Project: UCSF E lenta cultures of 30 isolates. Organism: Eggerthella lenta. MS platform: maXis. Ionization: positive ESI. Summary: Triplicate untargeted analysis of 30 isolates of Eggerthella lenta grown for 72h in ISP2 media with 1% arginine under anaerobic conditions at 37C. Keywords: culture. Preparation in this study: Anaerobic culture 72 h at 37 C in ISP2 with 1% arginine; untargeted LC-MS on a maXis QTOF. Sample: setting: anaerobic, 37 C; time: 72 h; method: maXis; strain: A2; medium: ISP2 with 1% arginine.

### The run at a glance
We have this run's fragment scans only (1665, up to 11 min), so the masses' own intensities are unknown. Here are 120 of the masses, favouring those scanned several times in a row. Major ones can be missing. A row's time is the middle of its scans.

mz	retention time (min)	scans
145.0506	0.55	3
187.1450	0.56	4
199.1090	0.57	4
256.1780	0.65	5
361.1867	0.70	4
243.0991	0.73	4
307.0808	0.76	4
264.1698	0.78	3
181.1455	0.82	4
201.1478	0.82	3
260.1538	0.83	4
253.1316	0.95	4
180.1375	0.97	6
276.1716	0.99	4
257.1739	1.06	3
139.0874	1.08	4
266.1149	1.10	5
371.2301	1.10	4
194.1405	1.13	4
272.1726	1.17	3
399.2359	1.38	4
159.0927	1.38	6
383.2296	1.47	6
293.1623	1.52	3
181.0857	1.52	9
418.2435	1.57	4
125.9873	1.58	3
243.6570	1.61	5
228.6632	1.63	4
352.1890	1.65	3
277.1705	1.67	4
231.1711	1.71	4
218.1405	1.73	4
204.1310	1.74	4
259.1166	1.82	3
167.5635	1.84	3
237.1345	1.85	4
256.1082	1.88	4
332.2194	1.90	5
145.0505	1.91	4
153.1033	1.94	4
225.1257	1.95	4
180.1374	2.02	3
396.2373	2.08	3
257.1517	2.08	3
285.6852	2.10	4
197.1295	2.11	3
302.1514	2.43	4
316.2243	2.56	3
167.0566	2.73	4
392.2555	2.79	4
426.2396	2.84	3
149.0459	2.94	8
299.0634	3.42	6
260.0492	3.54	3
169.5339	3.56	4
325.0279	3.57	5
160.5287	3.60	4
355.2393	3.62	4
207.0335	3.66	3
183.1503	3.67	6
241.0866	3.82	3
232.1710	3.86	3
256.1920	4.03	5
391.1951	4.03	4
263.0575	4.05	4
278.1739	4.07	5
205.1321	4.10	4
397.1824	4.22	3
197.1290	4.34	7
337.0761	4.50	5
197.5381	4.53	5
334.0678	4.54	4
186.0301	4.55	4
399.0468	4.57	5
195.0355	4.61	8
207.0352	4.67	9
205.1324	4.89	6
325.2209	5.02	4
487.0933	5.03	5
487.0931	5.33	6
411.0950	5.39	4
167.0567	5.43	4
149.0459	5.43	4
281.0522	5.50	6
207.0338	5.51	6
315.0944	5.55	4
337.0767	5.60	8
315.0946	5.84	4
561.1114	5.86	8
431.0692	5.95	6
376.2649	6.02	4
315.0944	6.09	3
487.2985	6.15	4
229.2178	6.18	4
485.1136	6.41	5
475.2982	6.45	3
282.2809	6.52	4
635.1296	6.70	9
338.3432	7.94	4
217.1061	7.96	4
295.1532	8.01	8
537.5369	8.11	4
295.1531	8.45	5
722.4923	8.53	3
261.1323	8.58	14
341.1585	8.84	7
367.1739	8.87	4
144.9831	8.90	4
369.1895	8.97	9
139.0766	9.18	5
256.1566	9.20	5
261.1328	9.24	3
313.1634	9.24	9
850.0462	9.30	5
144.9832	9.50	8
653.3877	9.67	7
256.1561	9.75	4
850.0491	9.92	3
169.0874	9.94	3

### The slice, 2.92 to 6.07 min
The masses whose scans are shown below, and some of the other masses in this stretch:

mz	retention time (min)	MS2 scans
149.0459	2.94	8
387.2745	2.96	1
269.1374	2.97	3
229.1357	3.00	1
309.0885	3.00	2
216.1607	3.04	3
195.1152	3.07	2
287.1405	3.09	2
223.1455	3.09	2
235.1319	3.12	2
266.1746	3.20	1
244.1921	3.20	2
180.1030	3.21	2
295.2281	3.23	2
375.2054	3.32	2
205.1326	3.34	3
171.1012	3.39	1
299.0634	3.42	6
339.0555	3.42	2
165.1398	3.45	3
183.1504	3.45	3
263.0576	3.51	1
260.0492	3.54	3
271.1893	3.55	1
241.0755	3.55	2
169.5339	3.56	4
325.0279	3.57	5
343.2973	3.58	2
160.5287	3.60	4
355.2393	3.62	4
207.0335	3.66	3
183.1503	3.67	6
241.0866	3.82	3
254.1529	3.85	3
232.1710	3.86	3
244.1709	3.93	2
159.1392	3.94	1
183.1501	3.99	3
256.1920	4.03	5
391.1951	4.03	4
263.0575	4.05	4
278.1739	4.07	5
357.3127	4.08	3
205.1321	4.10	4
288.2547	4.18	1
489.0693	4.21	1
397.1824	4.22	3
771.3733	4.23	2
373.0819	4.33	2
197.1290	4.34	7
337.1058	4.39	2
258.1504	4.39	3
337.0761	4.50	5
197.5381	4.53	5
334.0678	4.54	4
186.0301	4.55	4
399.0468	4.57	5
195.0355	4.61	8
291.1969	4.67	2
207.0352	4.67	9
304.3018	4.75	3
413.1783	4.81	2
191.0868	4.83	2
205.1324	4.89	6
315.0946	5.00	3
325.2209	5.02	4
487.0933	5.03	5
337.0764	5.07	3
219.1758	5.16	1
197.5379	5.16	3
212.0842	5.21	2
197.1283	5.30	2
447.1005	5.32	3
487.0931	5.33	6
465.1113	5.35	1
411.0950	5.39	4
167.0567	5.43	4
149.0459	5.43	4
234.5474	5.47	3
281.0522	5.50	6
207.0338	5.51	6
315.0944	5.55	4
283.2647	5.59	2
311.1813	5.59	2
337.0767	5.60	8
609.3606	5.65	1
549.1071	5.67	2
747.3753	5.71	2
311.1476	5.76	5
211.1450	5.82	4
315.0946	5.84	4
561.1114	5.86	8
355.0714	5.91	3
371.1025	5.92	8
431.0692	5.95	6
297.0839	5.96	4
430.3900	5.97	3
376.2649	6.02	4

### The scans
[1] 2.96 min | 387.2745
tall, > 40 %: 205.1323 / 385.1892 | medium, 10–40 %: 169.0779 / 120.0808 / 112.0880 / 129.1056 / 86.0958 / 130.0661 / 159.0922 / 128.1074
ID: Fragments with one fitting formula: 159.0922 C10H11N2+, 130.0661 C9H8N+, 120.0808 C8H10N+, 86.0958 C5H12N+. Often a marker: 130.0661 (indole methylene), 120.0808 (phenylalanine immonium), 86.0958 (leucine or isoleucine immonium); isomers are possible. No confident formula. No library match.

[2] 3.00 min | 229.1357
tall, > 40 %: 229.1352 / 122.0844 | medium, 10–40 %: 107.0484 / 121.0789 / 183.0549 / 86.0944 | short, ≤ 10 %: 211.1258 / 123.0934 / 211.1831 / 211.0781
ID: Losses from the precursor: H2O to 211.1258. No confident formula. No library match.

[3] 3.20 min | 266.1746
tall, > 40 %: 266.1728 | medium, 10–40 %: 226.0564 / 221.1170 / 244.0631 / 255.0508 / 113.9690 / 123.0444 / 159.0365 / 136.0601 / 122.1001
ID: Ion formula probably C13H25NNaO3+. Another ion of the same compound would help confirm this.

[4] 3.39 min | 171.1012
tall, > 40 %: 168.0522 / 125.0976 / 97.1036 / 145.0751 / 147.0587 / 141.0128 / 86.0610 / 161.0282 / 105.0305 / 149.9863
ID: No confident formula. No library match.

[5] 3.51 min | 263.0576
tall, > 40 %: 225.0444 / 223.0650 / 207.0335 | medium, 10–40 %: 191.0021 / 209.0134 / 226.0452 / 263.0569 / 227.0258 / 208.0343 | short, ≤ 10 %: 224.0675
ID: Likely siloxane background ion.

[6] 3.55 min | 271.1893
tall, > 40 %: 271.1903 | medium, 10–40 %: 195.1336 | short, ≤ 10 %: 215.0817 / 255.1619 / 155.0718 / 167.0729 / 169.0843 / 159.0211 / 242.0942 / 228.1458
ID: No confident formula. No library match.

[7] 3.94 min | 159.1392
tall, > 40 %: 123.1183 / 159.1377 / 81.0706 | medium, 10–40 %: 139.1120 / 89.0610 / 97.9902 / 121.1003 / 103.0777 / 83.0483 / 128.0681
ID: Ion formula probably C9H19O2+. A better scan would help confirm this.

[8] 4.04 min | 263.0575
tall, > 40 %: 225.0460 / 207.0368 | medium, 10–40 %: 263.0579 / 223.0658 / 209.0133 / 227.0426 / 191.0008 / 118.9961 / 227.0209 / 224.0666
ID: Likely siloxane background ion. A better scan would help confirm this.

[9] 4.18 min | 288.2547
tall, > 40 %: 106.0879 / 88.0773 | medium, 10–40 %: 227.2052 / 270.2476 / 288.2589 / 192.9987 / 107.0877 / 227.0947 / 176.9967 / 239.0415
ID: Composition C16H34NO3+; not identified further. Some main peaks are unassigned, so the spectrum may be mixed.

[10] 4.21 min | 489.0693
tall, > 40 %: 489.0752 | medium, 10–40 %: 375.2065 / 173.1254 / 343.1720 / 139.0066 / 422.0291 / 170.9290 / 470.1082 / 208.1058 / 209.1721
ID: No confident formula. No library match.

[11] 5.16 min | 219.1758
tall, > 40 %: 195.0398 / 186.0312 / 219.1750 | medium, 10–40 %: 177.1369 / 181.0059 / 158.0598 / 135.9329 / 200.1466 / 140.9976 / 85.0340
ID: Ion formula probably C15H23O+. A better scan would help confirm this. Some main peaks are unassigned, so the spectrum may be mixed.

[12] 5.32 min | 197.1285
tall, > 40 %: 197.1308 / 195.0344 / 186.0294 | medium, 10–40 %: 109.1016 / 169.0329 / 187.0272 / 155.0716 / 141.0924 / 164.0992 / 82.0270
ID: Fragments with one fitting formula: 109.1016 C8H13+. No confident formula. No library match.

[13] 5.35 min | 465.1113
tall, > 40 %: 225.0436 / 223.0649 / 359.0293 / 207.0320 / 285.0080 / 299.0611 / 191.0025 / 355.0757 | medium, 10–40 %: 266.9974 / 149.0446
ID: Likely siloxane background ion.

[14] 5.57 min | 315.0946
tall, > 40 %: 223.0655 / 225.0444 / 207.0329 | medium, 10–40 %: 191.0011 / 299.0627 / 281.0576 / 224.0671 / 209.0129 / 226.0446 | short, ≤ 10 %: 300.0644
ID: Likely siloxane background ion.

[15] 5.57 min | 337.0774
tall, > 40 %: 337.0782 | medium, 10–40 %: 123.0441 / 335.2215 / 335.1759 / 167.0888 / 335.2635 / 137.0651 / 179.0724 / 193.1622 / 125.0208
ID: No confident formula. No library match.

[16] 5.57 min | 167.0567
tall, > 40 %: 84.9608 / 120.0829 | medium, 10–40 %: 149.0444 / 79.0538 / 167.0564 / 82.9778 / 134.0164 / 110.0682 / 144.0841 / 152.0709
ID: Likely siloxane background ion. A better scan would help confirm this.

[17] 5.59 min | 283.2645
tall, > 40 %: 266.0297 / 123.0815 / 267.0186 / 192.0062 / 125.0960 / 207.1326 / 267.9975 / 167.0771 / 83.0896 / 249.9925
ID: Ion formula probably C18H35O2+. Some main peaks are unassigned, so the spectrum may be mixed.

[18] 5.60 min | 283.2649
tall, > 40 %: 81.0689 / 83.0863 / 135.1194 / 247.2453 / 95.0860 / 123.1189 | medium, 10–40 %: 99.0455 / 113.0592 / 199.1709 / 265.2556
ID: Ion formula probably C18H35O2+.

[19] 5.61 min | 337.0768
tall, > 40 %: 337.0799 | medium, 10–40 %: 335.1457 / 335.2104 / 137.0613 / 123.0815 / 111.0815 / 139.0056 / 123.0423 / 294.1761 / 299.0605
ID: Fragments with one fitting formula: 123.0815 C8H11O+, 111.0815 C7H11O+. No confident formula. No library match.

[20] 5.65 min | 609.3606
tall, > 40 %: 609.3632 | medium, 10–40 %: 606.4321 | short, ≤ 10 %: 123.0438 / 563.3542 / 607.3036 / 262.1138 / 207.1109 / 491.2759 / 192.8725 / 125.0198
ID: Losses from the precursor: CH2O2 to 563.3542. No confident formula. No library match.

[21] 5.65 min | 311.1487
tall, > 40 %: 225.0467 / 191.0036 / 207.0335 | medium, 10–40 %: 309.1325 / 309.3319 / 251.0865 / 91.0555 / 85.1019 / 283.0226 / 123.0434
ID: Fragments with one fitting formula: 85.1019 C6H13+. No confident formula. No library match.

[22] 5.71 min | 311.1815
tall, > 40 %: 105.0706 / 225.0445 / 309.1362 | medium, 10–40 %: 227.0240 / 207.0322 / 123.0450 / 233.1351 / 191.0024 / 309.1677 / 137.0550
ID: Losses from the precursor: C6H6 to 233.1351. Fragments with one fitting formula: 123.0450 C7H7O2+, 105.0706 C8H9+. No confident formula. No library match.

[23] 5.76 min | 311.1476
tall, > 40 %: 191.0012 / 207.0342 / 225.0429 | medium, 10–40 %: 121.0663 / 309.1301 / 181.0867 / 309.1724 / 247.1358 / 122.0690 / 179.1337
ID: No confident formula. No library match.

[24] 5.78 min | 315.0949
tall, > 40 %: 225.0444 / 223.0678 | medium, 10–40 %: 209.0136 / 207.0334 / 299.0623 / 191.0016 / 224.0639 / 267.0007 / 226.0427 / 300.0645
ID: Likely siloxane background ion.

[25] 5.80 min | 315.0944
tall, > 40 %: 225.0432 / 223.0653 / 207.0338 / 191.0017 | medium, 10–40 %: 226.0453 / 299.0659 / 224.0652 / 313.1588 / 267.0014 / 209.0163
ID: Likely siloxane background ion.

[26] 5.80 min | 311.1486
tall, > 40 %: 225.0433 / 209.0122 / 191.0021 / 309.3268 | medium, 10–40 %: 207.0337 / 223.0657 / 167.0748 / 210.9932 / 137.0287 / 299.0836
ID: Ion formula probably C14H24NaO6+. The call may need more than this one scan. Some main peaks are unassigned, so the spectrum may be mixed.

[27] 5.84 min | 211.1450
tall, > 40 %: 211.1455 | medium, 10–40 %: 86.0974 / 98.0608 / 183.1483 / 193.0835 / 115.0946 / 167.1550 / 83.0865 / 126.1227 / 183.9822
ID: C11H19N2O2+; most likely C11H18N2O2 as [M+H]+. No structure assigned.

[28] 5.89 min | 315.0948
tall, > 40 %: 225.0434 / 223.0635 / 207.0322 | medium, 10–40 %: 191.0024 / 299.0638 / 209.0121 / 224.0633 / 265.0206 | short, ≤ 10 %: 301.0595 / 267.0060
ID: Likely siloxane background ion.

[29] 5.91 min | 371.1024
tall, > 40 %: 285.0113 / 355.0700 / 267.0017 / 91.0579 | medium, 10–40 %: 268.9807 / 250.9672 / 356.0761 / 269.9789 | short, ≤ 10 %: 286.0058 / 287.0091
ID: Likely siloxane background ion.

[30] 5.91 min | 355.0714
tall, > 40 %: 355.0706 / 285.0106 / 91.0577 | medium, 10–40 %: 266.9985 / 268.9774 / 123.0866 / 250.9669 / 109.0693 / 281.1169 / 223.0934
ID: No confident formula. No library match.

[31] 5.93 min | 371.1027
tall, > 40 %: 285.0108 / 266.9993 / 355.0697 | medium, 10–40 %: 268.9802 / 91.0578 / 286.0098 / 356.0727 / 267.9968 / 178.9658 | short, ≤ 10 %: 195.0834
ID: Likely siloxane background ion.

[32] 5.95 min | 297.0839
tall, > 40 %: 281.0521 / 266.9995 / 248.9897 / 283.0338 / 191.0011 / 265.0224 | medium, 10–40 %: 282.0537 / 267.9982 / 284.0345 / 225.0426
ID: Likely siloxane background ion. A better scan would help confirm this.

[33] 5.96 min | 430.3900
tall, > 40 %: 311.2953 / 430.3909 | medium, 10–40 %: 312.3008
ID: [M]+ of C25H52NO4; a weak lead is bis(2-hydroxyethyl)-methyl-(2-octadecanoyloxyethyl)azanium, CCCCCCCCCCCCCCCCCC(=O)OCC[N+](C)(CCO)CCO or something close to it.
Peak formulas, by exact mass: 311.2953: C20H39O2+; 430.3909: precursor

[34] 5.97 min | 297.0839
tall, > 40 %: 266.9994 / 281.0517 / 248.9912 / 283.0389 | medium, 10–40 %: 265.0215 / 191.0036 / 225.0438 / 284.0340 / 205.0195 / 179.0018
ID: Likely siloxane background ion.

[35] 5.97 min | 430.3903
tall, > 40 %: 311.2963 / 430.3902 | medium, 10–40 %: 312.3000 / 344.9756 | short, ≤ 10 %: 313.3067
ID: Composition C25H52NO4+; not identified further. A better scan would help confirm this.
Possible structures for C25H52NO4 [M]+ (probability): bis(2-hydroxyethyl)-methyl-(2-octadecanoyloxyethyl)azanium, CCCCCCCCCCCCCCCCCC(=O)OCC[N+](C)(CCO)CCO (35%); not listed (65%)
Peak formulas, by exact mass: 311.2963: C20H39O2+; 430.3902: precursor

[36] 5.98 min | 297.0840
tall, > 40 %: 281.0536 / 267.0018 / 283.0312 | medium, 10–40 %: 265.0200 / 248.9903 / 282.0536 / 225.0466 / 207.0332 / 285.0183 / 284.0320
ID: Likely siloxane background ion. A better scan would help confirm this.

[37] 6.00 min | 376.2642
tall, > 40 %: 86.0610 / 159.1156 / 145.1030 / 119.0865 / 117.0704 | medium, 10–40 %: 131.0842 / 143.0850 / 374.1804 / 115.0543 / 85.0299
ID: Fragments with one fitting formula: 143.0850 C11H11+, 119.0865 C9H11+, 117.0704 C9H9+, 115.0543 C9H7+, 86.0610 C4H8NO+. No confident formula. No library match.

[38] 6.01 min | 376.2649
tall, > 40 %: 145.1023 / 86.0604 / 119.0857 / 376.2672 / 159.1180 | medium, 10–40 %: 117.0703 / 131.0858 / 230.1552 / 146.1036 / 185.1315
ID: Candidate ion formulas, none certain: C26H34NO+, score 0.74. Top candidate: [M+H]+ of C26H33NO. If C26H34NO+: fragment formulas: 230.1552 C15H20NO+, 159.1180 C12H15+, 145.1023 C11H13+, 131.0858 C10H11+, 119.0857 C9H11+, 117.0703 C9H9+, 86.0604 C4H8NO+. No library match.

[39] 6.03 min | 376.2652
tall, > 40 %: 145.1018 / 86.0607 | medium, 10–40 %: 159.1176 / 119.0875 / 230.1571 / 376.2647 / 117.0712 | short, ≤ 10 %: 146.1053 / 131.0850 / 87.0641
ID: Ion formula probably C26H34NO+.
Peak formulas, by exact mass: 86.0607: C4H8NO+; 131.0850: C10H11+; 145.1018: C11H13+; 159.1176: C12H15+; 376.2647: precursor

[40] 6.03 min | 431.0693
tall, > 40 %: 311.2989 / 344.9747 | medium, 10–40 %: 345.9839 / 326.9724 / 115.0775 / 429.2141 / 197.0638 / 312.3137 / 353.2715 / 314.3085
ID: No confident formula. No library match.

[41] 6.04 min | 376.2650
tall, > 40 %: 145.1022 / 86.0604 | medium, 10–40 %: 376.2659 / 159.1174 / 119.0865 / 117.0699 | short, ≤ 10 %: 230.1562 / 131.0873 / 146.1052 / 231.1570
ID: Ion formula probably C26H34NO+.
Peak formulas, by exact mass: 86.0604: C4H8NO+; 117.0699: C9H9+; 119.0865: C9H11+; 145.1022: C11H13+; 159.1174: C12H15+; 376.2659: precursor

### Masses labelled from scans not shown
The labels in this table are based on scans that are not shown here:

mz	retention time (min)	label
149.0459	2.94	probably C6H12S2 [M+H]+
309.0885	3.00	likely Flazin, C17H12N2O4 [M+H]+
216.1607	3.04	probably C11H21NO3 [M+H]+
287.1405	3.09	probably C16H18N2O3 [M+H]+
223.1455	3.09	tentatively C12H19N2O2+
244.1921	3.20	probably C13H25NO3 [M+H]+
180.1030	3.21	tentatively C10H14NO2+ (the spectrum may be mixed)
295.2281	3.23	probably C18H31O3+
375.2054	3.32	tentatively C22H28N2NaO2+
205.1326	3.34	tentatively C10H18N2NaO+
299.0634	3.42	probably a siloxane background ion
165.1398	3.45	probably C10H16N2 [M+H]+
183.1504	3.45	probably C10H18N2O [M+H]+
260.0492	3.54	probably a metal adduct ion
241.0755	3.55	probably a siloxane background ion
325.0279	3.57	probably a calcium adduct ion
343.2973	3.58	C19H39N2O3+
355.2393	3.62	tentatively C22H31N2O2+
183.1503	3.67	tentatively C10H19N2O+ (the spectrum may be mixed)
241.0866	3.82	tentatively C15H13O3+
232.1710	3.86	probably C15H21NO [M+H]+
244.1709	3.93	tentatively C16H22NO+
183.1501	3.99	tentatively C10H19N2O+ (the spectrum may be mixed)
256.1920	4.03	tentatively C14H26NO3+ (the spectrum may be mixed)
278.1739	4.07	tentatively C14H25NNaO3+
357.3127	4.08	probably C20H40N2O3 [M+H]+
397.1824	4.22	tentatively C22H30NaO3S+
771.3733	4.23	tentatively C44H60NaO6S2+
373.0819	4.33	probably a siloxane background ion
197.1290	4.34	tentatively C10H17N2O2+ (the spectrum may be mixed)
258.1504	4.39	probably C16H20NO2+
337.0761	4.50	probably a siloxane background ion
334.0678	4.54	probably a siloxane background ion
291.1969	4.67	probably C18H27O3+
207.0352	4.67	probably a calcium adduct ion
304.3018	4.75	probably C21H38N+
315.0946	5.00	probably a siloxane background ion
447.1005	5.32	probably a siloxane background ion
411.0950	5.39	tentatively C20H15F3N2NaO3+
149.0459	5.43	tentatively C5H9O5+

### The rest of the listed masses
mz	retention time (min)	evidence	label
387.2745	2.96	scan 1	no label
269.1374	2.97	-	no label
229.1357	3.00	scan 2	no label
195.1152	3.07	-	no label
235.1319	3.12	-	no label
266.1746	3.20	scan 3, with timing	probably [M+Na]+ of the molecule that gives 244.1921 (C13H25NO3)
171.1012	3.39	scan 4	no label
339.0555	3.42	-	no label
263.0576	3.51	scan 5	probably a siloxane background ion
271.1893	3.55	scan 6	no label
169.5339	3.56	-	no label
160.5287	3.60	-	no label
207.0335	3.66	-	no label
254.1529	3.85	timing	probably [M+Na]+ of the molecule that gives 232.1710 (C15H21NO)
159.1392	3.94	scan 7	tentatively C9H19O2+
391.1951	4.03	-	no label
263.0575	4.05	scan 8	probably a siloxane background ion
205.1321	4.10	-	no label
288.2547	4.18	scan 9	probably C16H34NO3+ (the spectrum may be mixed)
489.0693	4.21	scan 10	no label
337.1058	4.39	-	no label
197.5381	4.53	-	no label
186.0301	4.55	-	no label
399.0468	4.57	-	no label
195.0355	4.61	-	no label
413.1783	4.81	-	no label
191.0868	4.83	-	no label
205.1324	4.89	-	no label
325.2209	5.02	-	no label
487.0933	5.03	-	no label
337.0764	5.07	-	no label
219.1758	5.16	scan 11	tentatively C15H23O+ (the spectrum may be mixed)
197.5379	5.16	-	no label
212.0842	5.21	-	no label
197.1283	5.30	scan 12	no label
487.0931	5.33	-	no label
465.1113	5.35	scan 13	probably a siloxane background ion
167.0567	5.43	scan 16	probably a siloxane background ion
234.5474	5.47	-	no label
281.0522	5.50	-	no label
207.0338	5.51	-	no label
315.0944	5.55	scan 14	probably a siloxane background ion
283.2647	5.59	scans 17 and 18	tentatively C18H35O2+ (the spectrum may be mixed)
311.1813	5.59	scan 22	no label
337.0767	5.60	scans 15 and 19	no label
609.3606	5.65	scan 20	no label
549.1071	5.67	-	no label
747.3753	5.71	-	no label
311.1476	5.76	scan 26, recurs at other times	tentatively C14H24NaO6+ (the spectrum may be mixed) (perhaps background, or a peak's tail)
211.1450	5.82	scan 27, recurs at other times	probably C11H18N2O2 [M+H]+ (perhaps background, or a peak's tail)
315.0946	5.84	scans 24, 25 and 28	probably a siloxane background ion
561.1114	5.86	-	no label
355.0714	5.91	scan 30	no label
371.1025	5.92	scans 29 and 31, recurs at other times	probably a siloxane background ion (perhaps background, or a peak's tail)
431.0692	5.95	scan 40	no label
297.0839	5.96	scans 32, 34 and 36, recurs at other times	probably a siloxane background ion (perhaps background, or a peak's tail)
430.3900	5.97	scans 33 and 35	tentatively bis(2-hydroxyethyl)-methyl-(2-octadecanoyloxyethyl)azanium or an isomer, C25H52NO4 [M]+, usually a lab contaminant
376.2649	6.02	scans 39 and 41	tentatively C26H34NO+

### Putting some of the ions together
- At 3.20 min, 2 masses probably come from one molecule, C13H25NO3: 244.1921 [M+H]+ and 266.1746 [M+Na]+.
- At 3.86 min, 2 masses probably come from one molecule, C15H21NO: 232.1710 [M+H]+ and 254.1529 [M+Na]+.